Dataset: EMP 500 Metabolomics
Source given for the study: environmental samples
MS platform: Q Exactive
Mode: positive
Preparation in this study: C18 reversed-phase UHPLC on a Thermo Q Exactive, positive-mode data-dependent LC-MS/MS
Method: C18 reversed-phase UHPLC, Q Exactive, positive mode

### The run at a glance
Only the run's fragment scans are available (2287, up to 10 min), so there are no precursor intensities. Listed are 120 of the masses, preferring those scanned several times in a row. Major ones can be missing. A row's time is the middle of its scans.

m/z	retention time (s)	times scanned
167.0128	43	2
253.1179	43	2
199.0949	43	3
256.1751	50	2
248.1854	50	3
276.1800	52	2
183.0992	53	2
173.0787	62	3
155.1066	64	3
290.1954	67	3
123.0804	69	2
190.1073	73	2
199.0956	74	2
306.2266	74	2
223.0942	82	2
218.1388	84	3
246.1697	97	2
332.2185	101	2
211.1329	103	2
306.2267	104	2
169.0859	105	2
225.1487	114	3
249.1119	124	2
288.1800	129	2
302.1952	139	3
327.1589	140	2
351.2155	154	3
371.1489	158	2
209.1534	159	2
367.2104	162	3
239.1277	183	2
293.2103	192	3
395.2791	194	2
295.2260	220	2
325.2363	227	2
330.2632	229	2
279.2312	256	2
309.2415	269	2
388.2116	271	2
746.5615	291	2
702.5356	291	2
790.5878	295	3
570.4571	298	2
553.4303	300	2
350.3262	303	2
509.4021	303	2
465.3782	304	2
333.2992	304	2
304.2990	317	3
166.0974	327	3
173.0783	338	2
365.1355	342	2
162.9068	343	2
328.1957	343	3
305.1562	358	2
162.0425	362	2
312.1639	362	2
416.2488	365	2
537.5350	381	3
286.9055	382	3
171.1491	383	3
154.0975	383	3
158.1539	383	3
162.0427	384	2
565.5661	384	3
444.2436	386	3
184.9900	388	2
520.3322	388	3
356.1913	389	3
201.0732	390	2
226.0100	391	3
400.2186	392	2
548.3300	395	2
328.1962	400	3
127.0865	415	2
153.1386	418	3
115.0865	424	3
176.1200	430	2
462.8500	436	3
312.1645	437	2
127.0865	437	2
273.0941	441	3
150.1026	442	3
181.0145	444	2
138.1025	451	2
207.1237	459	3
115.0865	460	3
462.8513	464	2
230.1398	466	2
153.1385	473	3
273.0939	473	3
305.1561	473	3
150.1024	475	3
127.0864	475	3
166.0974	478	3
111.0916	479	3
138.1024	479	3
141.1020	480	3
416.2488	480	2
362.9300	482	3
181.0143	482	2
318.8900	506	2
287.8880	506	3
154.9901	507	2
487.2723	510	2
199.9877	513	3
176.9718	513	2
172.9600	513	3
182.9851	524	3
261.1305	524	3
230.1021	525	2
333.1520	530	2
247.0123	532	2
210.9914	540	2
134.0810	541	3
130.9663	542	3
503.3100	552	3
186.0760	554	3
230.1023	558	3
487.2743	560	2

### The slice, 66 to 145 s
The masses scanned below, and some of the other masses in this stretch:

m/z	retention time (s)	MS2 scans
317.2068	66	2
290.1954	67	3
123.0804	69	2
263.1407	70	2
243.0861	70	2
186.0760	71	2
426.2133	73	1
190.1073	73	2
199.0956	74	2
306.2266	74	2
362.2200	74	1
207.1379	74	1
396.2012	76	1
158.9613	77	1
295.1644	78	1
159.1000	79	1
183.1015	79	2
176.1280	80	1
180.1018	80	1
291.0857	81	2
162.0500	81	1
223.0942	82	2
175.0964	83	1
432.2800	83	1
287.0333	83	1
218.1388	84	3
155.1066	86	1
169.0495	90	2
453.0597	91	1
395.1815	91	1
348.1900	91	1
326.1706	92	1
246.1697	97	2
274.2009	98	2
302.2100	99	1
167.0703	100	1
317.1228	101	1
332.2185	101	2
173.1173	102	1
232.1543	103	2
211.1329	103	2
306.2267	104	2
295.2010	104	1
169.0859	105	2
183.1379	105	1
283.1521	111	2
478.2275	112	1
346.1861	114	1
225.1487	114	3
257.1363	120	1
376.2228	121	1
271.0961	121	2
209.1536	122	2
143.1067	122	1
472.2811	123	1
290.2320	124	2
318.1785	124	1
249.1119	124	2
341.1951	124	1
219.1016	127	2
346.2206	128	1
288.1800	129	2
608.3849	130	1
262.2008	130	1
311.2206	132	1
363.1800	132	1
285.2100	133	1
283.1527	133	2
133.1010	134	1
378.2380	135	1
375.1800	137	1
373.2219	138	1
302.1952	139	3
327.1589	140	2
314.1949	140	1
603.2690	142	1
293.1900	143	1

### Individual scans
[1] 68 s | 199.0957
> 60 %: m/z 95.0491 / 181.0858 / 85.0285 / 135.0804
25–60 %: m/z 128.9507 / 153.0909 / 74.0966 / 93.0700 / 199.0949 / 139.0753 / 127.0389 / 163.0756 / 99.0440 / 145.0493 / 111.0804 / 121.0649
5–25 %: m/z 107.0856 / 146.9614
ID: Losses from the precursor: H2O to 181.0858, CH2O2 to 153.0909, C2H4O2 to 139.0753, CH2O2 + H2O to 135.0804. By mass alone: 107.0856 C8H11+, 93.0700 C7H9+, 85.0285 C4H5O2+.

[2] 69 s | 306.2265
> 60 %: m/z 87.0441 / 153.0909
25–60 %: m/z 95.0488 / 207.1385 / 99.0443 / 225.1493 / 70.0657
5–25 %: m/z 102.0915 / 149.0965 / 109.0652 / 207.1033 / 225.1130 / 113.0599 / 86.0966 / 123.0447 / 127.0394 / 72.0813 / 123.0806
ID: Best ion formula, uncertain: C15H32NO5+. This ion alone may not settle the call.
Annotated peaks:
- 225.1493: C13H21O3+
- 207.1385: C13H19O2+
- 153.0909: C9H13O2+
- 149.0965: C10H13O+
- 127.0394: C6H7O3+
- 123.0806: C8H11O+
- 123.0447: C7H7O2+
- 113.0599: C6H9O2+
- 109.0652: C7H9O+
- 102.0915: C5H12NO+
- 99.0443: C5H7O2+
- 95.0488: C6H7O+
- 87.0441: C4H7O2+
- 86.0966: C5H12N+
- 72.0813: C4H10N+
- 70.0657: C4H8N+

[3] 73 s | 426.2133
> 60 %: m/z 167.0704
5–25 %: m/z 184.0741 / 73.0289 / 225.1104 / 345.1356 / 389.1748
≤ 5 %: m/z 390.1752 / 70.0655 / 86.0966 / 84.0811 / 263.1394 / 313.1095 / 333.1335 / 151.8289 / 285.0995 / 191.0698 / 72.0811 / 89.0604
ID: Ion C21H32NO8+, likely [M+NH4]+ of C21H28O8; structure open.
Annotated peaks:
- 167.0704: C9H11O3+
- 73.0289: C3H5O2+

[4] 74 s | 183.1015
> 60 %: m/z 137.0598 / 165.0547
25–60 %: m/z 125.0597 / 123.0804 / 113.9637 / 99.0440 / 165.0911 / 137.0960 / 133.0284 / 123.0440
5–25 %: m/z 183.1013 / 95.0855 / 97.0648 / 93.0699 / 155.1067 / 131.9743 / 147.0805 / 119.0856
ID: Ion C10H15O3+, likely [M+H]+ of C10H14O3; structure open.
Annotated peaks:
- 183.1013: precursor
- 165.0911: C10H13O2+ (loss of H2O)
- 155.1067: C9H15O2+ (loss of CO)
- 147.0805: C10H11O+ (loss of 2 H2O)
- 137.0960: C9H13O+ (loss of CH2O2)
- 137.0598: C8H9O2+ (loss of C2H6O)
- 125.0597: C7H9O2+ (loss of C3H6O)
- 123.0804: C8H11O+ (loss of C2H4O2)
- 123.0440: C7H7O2+ (loss of C3H8O)
- 119.0856: C9H11+ (loss of CH2O2 + H2O)
- 99.0440: C5H7O2+ (loss of C5H8O)
- 97.0648: C6H9O+ (loss of C4H6O2)
- 95.0855: C7H11+ (loss of C3H4O3)
- 93.0699: C7H9+ (loss of C3H6O3)

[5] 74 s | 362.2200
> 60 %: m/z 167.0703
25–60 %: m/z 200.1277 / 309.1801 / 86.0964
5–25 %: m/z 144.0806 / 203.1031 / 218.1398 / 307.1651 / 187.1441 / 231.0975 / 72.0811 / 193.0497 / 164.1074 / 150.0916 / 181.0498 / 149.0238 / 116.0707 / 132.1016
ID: By mass alone: 164.1074 C10H14NO+, 150.0916 C9H12NO+, 144.0806 C10H10N+, 116.0707 C5H10NO2+, 86.0964 C5H12N+, 72.0811 C4H10N+. Often a marker: 86.0964 (leucine or isoleucine immonium); isomers are possible.

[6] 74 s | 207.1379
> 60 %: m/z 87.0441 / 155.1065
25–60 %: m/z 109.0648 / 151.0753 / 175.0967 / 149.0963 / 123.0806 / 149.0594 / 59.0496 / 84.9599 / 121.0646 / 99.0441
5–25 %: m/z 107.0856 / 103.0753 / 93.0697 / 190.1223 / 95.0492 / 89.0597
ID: Ion C13H19O2+, likely [M+H]+ of C13H18O2; structure open.
Annotated peaks:
- 155.1065: C9H15O2+ (loss of C4H4)
- 151.0753: C9H11O2+ (loss of C4H8)
- 149.0963: C10H13O+ (loss of C3H6O)
- 149.0594: C9H9O2+ (loss of C4H10)
- 123.0806: C8H11O+ (loss of C5H8O)
- 121.0646: C8H9O+ (loss of C5H10O)
- 109.0648: C7H9O+ (loss of C6H10O)
- 107.0856: C8H11+
- 103.0753: C5H11O2+
- 99.0441: C5H7O2+
- 95.0492: C6H7O+
- 93.0697: C7H9+
- 87.0441: C4H7O2+
- 59.0496: C3H7O+

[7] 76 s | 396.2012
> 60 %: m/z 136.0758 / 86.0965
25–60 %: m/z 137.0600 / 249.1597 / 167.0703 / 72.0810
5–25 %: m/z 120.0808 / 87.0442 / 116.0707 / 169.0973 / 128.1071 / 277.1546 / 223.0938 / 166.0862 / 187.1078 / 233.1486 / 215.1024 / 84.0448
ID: Best ion formula, uncertain: C20H30NO7+.
Annotated peaks:
- 167.0703: C9H11O3+
- 166.0862: C9H12NO2+
- 137.0600: C8H9O2+
- 136.0758: C8H10NO+
- 128.1071: C7H14NO+
- 120.0808: C8H10N+
- 116.0707: C5H10NO2+
- 87.0442: C4H7O2+
- 86.0965: C5H12N+
- 84.0448: C4H6NO+
- 72.0810: C4H10N+

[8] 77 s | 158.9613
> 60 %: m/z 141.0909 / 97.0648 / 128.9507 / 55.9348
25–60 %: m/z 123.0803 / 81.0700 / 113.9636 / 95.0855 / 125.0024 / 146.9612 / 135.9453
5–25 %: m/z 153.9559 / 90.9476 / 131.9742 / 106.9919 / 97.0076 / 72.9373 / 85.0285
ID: Likely salt cluster ion.

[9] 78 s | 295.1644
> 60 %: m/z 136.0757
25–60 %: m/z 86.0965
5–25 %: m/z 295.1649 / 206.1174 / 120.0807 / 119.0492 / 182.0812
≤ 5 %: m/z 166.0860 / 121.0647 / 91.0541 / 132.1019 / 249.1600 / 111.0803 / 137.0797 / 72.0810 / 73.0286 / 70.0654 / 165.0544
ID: [M+H]+ of C15H22N2O4; probably Ile-Tyr, CCC(C)C(N)C(=O)NC(Cc1ccc(O)cc1)C(=O)O or a near isomer. Class: Carboxylic acids and derivatives.
Annotated peaks:
- 295.1649: precursor
- 206.1174: C12H16NO2+ (loss of C3H7NO2)
- 182.0812: C9H12NO3+
- 166.0860: C9H12NO2+
- 136.0757: C8H10NO+
- 120.0807: C8H10N+
- 119.0492: C8H7O+
- 86.0965: C5H12N+

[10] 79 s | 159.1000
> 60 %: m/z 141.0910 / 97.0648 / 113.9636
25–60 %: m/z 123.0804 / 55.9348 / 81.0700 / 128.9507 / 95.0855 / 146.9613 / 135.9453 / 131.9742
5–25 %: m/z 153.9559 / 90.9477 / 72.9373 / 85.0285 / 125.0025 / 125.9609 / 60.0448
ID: Ion C8H15O3+, likely [M+H]+ of C8H14O3; structure open. Much of the strong signal is not assigned to this ion.

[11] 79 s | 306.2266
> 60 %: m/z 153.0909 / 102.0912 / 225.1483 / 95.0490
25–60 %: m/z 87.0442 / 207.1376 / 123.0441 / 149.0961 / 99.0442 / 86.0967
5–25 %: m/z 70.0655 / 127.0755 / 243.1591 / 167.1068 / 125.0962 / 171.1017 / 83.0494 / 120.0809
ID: Best ion formula, uncertain: C15H32NO5+. This scan alone may not settle the call.
Annotated peaks:
- 243.1591: C13H23O4+
- 225.1483: C13H21O3+
- 207.1376: C13H19O2+
- 167.1068: C10H15O2+
- 153.0909: C9H13O2+
- 149.0961: C10H13O+
- 127.0755: C7H11O2+
- 125.0962: C8H13O+
- 123.0441: C7H7O2+
- 99.0442: C5H7O2+
- 95.0490: C6H7O+
- 87.0442: C4H7O2+
- 83.0494: C5H7O+

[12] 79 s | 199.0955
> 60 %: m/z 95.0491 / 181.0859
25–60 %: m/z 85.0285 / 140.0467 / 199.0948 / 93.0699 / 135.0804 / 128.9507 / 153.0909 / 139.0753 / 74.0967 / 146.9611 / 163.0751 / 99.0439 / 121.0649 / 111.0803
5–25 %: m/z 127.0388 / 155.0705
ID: Losses from the precursor: H2O to 181.0859, CH2O2 to 153.0909, C2H4O2 to 139.0753, CH2O2 + H2O to 135.0804. By mass alone: 155.0705 C8H11O3+, 93.0699 C7H9+, 85.0285 C4H5O2+.

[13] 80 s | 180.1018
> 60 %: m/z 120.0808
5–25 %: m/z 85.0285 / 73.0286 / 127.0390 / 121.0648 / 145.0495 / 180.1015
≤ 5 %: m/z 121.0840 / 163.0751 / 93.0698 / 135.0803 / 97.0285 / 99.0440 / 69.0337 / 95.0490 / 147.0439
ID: Ion C10H14NO2+, likely [M+H]+ of C10H13NO2; structure open.
Annotated peaks:
- 180.1015: precursor
- 163.0751: C10H11O2+ (loss of NH3)
- 121.0648: C8H9O+ (loss of C2H5NO)
- 120.0808: C8H10N+ (loss of C2H4O2)
- 85.0285: C4H5O2+ (loss of C6H9N)
- 73.0286: C3H5O2+
Possible structures for C10H13NO2 [M+H]+ (probability):
- 0.37 Methyl l-phenylalaninate, COC(=O)C(N)Cc1ccccc1
- 0.63 something else

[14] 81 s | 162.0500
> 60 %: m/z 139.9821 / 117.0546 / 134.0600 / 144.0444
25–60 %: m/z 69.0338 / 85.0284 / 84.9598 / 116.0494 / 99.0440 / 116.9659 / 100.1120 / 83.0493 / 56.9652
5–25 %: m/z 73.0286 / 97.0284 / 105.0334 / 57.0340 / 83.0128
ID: No confident match or formula.

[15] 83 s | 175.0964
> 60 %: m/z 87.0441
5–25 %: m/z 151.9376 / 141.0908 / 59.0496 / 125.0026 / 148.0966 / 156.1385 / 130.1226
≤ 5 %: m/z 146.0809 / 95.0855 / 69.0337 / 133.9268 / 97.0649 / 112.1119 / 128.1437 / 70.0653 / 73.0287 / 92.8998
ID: Ion C8H15O4+, likely [M+H]+ of C8H14O4; structure open.
Annotated peaks:
- 95.0855: C7H11+ (loss of CH4O4)
- 87.0441: C4H7O2+ (loss of C4H8O2)
- 69.0337: C4H5O+
- 59.0496: C3H7O+

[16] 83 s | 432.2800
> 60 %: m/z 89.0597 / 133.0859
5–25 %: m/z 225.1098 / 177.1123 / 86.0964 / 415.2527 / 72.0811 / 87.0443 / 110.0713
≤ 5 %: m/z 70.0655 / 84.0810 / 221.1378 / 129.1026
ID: Likely Nonaethylene glycol, OCCOCCOCCOCCOCCOCCOCCOCCOCCO (C18H38O10, [M+NH4]+). Class: Organooxygen compounds.
Annotated peaks:
- 415.2527: C18H39O10+ (loss of NH3)
- 177.1123: C8H17O4+
- 133.0859: C6H13O3+
- 89.0597: C4H9O2+
- 87.0443: C4H7O2+
Possible structures for C18H38O10 [M+NH4]+ (probability):
- 0.85 Nonaethylene glycol, OCCOCCOCCOCCOCCOCCOCCOCCOCCO
- 0.15 something else

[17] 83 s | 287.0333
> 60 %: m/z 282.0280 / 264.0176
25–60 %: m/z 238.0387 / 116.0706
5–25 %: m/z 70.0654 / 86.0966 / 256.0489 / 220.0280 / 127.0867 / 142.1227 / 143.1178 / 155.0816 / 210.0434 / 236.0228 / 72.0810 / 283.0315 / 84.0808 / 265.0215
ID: By mass alone: 86.0966 C5H12N+, 84.0808 C5H10N+, 72.0810 C4H10N+, 70.0654 C4H8N+. Often a marker: 86.0966 (leucine or isoleucine immonium), 70.0654 (proline immonium); isomers are possible.

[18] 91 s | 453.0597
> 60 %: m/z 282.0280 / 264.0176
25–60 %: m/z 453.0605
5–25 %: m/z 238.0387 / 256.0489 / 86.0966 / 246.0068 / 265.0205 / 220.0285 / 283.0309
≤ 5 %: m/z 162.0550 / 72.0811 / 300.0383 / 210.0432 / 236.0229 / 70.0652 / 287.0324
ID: Tentative formulas, best first: C18H17N2O10S+, score 0.17. By mass alone: 86.0966 C5H12N+.

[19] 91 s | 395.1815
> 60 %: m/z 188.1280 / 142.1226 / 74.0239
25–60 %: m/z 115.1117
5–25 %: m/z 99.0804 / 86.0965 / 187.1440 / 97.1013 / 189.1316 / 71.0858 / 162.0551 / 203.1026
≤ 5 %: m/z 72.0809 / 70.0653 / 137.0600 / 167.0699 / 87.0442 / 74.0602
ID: Ion C19H27N2O7+, likely [M+H]+ of C19H26N2O7; structure open.
Annotated peaks:
- 203.1026: C8H15N2O4+
- 188.1280: C9H18NO3+
- 187.1440: C9H19N2O2+
- 162.0551: C9H8NO2+
- 142.1226: C8H16NO+
- 115.1117: C7H15O+
- 99.0804: C6H11O+
- 97.1013: C7H13+
- 86.0965: C5H12N+
- 74.0239: C2H4NO2+
- 72.0809: C4H10N+
- 71.0858: C5H11+
- 70.0653: C4H8N+

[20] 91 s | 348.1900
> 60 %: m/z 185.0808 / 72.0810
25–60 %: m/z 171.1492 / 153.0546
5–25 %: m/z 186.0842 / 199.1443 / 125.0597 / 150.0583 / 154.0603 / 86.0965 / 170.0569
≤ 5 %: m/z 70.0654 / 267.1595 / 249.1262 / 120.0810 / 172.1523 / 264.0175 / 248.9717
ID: Ion C16H27N3NaO4+, likely [M+Na]+ of C16H27N3O4; structure open. This ion alone may not settle the call.
Annotated peaks:
- 199.1443: C10H19N2O2+
- 185.0808: C9H13O4+
- 171.1492: C9H19N2O+
- 153.0546: C8H9O3+
- 125.0597: C7H9O2+
- 86.0965: C5H12N+
- 72.0810: C4H10N+
- 70.0654: C4H8N+

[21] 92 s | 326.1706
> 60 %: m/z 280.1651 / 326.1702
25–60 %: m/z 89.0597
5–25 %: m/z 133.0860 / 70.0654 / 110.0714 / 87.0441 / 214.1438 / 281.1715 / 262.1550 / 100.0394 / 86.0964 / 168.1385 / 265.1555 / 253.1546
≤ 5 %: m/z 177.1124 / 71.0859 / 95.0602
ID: Ion C15H24N3O5+, likely [M+H]+ of C15H23N3O5; structure open.
Annotated peaks:
- 326.1702: precursor
- 280.1651: C14H22N3O3+ (loss of CH2O2)
- 265.1555: C14H21N2O3+ (loss of CH3NO2)
- 262.1550: C14H20N3O2+ (loss of CH2O2 + H2O)
- 253.1546: C13H21N2O3+ (loss of C2H3NO2)
- 214.1438: C11H20NO3+
- 177.1124: C8H17O4+
- 168.1385: C10H18NO+
- 133.0860: C6H13O3+
- 110.0714: C5H8N3+
- 100.0394: C4H6NO2+
- 89.0597: C4H9O2+
- 87.0441: C4H7O2+
- 86.0964: C5H12N+
- 71.0859: C5H11+
- 70.0654: C4H8N+
Possible structures for C15H23N3O5 [M+H]+ (probability):
- 0.13 O=C(O)CCCCCCCC(=O)NC(Cc1cnc[nH]1)C(=O)O (in silico)
- 0.87 something else

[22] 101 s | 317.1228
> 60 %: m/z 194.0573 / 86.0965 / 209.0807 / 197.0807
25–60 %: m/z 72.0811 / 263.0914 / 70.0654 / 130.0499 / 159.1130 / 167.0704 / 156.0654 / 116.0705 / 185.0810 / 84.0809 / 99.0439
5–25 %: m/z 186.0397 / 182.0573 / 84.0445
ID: Losses from the precursor: 3 H2O to 263.0914, C5H8O4 to 185.0810. By mass alone: 130.0499 C5H8NO3+, 116.0705 C5H10NO2+, 86.0965 C5H12N+, 84.0809 C5H10N+, 84.0445 C4H6NO+, 72.0811 C4H10N+, 70.0654 C4H8N+. Often a marker: 86.0965 (leucine or isoleucine immonium), 84.0809 (lysine or pipecolate immonium), 84.0445 (glutamate or glutamine fragment); isomers are possible.

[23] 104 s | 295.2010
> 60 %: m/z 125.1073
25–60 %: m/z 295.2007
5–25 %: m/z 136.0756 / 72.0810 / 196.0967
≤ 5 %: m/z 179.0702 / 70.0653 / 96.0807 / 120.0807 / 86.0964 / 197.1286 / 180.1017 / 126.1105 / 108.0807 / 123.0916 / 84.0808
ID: Best ion formula, uncertain: C16H27N2O3+.
Annotated peaks:
- 295.2007: precursor
- 196.0967: C10H14NO3+ (loss of C6H13N)
- 179.0702: C10H11O3+
- 136.0756: C8H10NO+
- 125.1073: C7H13N2+
- 72.0810: C4H10N+

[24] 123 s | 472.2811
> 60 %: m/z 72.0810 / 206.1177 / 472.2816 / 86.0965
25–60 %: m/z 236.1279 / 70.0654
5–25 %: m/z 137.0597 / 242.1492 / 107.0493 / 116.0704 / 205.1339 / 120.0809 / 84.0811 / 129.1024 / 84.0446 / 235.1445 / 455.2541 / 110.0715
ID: Tentative formulas, best first: C26H38N3O5+, score 0.36. By mass alone: 120.0809 C8H10N+, 116.0704 C5H10NO2+, 86.0965 C5H12N+, 84.0811 C5H10N+, 84.0446 C4H6NO+, 72.0810 C4H10N+, 70.0654 C4H8N+. Often a marker: 86.0965 (leucine or isoleucine immonium), 70.0654 (proline immonium); isomers are possible.

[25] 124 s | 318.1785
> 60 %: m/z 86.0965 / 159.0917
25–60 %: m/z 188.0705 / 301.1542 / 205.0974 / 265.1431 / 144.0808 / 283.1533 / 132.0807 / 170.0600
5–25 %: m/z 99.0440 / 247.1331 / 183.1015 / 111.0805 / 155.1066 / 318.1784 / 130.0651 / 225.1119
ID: Ion C17H24N3O3+, likely [M+H]+ of C17H23N3O3; structure open.
Annotated peaks:
- 318.1784: precursor
- 301.1542: C17H21N2O3+ (loss of NH3)
- 265.1431: C13H19N3O3+•
- 247.1331: C15H19O3+ (loss of C2H5N3)
- 225.1119: C10H15N3O3+•
- 205.0974: C11H13N2O2+
- 188.0705: C11H10NO2+
- 183.1015: C10H15O3+
- 170.0600: C11H8NO+
- 159.0917: C10H11N2+
- 155.1066: C9H15O2+
- 144.0808: C10H10N+
- 132.0807: C9H10N+
- 130.0651: C9H8N+
- 111.0805: C7H11O+
- 99.0440: C5H7O2+
- 86.0965: C5H12N+
Possible structures for C17H23N3O3 [M+H]+ (probability):
- 0.19 CC(C)CC(NC(=O)C(N)Cc1c[nH]c2ccccc12)C(=O)O
- 0.08 tryptophylisoleucine, CCC(C)C(NC(=O)C(N)Cc1c[nH]c2ccccc12)C(=O)O
- 0.73 something else

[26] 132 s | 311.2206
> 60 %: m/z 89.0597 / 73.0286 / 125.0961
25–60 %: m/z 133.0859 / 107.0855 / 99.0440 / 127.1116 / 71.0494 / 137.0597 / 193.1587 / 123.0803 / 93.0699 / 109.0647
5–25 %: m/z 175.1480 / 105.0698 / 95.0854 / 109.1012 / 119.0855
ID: By mass alone: 119.0855 C9H11+, 109.1012 C8H13+, 107.0855 C8H11+, 105.0698 C8H9+, 95.0854 C7H11+, 93.0699 C7H9+, 89.0597 C4H9O2+, 73.0286 C3H5O2+, 71.0494 C4H7O+. Often a marker: 89.0597 (polyethylene glycol unit); isomers are possible.

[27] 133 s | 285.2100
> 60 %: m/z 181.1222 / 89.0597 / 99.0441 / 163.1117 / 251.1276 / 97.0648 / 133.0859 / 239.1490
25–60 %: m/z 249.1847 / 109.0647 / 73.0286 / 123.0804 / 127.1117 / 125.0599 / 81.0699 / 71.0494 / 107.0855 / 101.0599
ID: By mass alone: 107.0855 C8H11+, 81.0699 C6H9+, 73.0286 C3H5O2+, 71.0494 C4H7O+.

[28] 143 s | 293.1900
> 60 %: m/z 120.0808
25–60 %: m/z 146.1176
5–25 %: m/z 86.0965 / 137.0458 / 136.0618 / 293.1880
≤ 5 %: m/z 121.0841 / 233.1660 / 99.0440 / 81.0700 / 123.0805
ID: By mass alone: 86.0965 C5H12N+. Often a marker: 86.0965 (leucine or isoleucine immonium); isomers are possible.

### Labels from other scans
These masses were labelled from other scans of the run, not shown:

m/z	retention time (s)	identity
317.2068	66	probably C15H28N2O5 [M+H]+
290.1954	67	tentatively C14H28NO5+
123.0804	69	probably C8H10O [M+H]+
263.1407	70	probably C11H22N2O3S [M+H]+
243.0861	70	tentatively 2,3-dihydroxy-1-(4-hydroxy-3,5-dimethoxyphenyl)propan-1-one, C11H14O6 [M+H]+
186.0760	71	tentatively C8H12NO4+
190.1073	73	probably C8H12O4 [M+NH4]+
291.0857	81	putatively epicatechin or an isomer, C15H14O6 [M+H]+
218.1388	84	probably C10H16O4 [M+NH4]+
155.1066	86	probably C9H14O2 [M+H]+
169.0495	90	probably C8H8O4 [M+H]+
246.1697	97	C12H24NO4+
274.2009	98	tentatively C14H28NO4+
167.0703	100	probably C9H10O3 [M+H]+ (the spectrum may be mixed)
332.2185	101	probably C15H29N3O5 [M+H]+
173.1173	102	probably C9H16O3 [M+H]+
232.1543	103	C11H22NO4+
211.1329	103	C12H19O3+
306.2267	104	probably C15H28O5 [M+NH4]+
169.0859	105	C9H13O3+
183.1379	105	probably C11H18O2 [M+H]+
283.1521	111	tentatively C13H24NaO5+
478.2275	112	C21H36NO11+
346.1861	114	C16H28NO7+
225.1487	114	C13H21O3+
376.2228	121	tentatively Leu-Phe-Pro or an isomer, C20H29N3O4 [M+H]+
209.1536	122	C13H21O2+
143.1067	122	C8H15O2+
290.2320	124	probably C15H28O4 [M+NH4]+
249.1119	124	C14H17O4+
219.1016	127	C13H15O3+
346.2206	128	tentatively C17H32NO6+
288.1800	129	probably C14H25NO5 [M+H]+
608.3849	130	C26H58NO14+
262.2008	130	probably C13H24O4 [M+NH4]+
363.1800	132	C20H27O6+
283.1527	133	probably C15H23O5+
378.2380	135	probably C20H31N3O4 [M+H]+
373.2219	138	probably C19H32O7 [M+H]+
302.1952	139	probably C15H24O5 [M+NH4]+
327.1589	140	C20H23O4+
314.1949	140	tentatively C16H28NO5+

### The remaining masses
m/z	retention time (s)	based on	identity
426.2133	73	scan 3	probably C21H28O8 [M+NH4]+
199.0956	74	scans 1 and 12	unassigned
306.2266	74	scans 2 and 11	tentatively C15H32NO5+
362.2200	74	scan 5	unassigned
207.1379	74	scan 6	probably C13H18O2 [M+H]+
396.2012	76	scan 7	tentatively C20H30NO7+
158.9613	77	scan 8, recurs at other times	probably a salt cluster ion (perhaps background, or a peak's tail)
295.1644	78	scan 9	likely Ile-Tyr or an isomer, C15H22N2O4 [M+H]+
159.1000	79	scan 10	probably C8H14O3 [M+H]+ (the spectrum may be mixed)
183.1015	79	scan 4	probably C10H14O3 [M+H]+
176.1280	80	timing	probably [M+NH4]+ of the molecule that gives 159.1000 (C8H14O3)
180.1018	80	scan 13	probably C10H13NO2 [M+H]+
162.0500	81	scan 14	unassigned
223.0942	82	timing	probably [M+Na]+ of the molecule that gives 218.1388 (C10H16O4)
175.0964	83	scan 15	probably C8H14O4 [M+H]+
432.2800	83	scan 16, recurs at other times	likely Nonaethylene glycol, C18H38O10 [M+NH4]+, usually a lab contaminant (perhaps background, or a peak's tail)
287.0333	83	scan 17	unassigned
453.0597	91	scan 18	unassigned
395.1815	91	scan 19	probably C19H26N2O7 [M+H]+
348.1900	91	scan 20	probably C16H27N3O4 [M+Na]+
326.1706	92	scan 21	probably C15H23N3O5 [M+H]+
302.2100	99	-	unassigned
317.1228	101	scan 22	unassigned
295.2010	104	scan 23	tentatively C16H27N2O3+
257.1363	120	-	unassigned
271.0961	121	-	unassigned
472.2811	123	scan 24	unassigned
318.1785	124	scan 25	probably C17H23N3O3 [M+H]+
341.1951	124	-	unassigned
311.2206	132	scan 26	unassigned
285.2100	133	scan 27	unassigned
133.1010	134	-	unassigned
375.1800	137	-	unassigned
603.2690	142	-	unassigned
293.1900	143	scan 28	unassigned

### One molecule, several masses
- At 79 s, 2 masses probably come from one molecule, C8H14O3: 159.1000 [M+H]+ and 176.1280 [M+NH4]+.
- At 84 s, 2 masses probably come from one molecule, C10H16O4: 218.1388 [M+NH4]+ and 223.0942 [M+Na]+.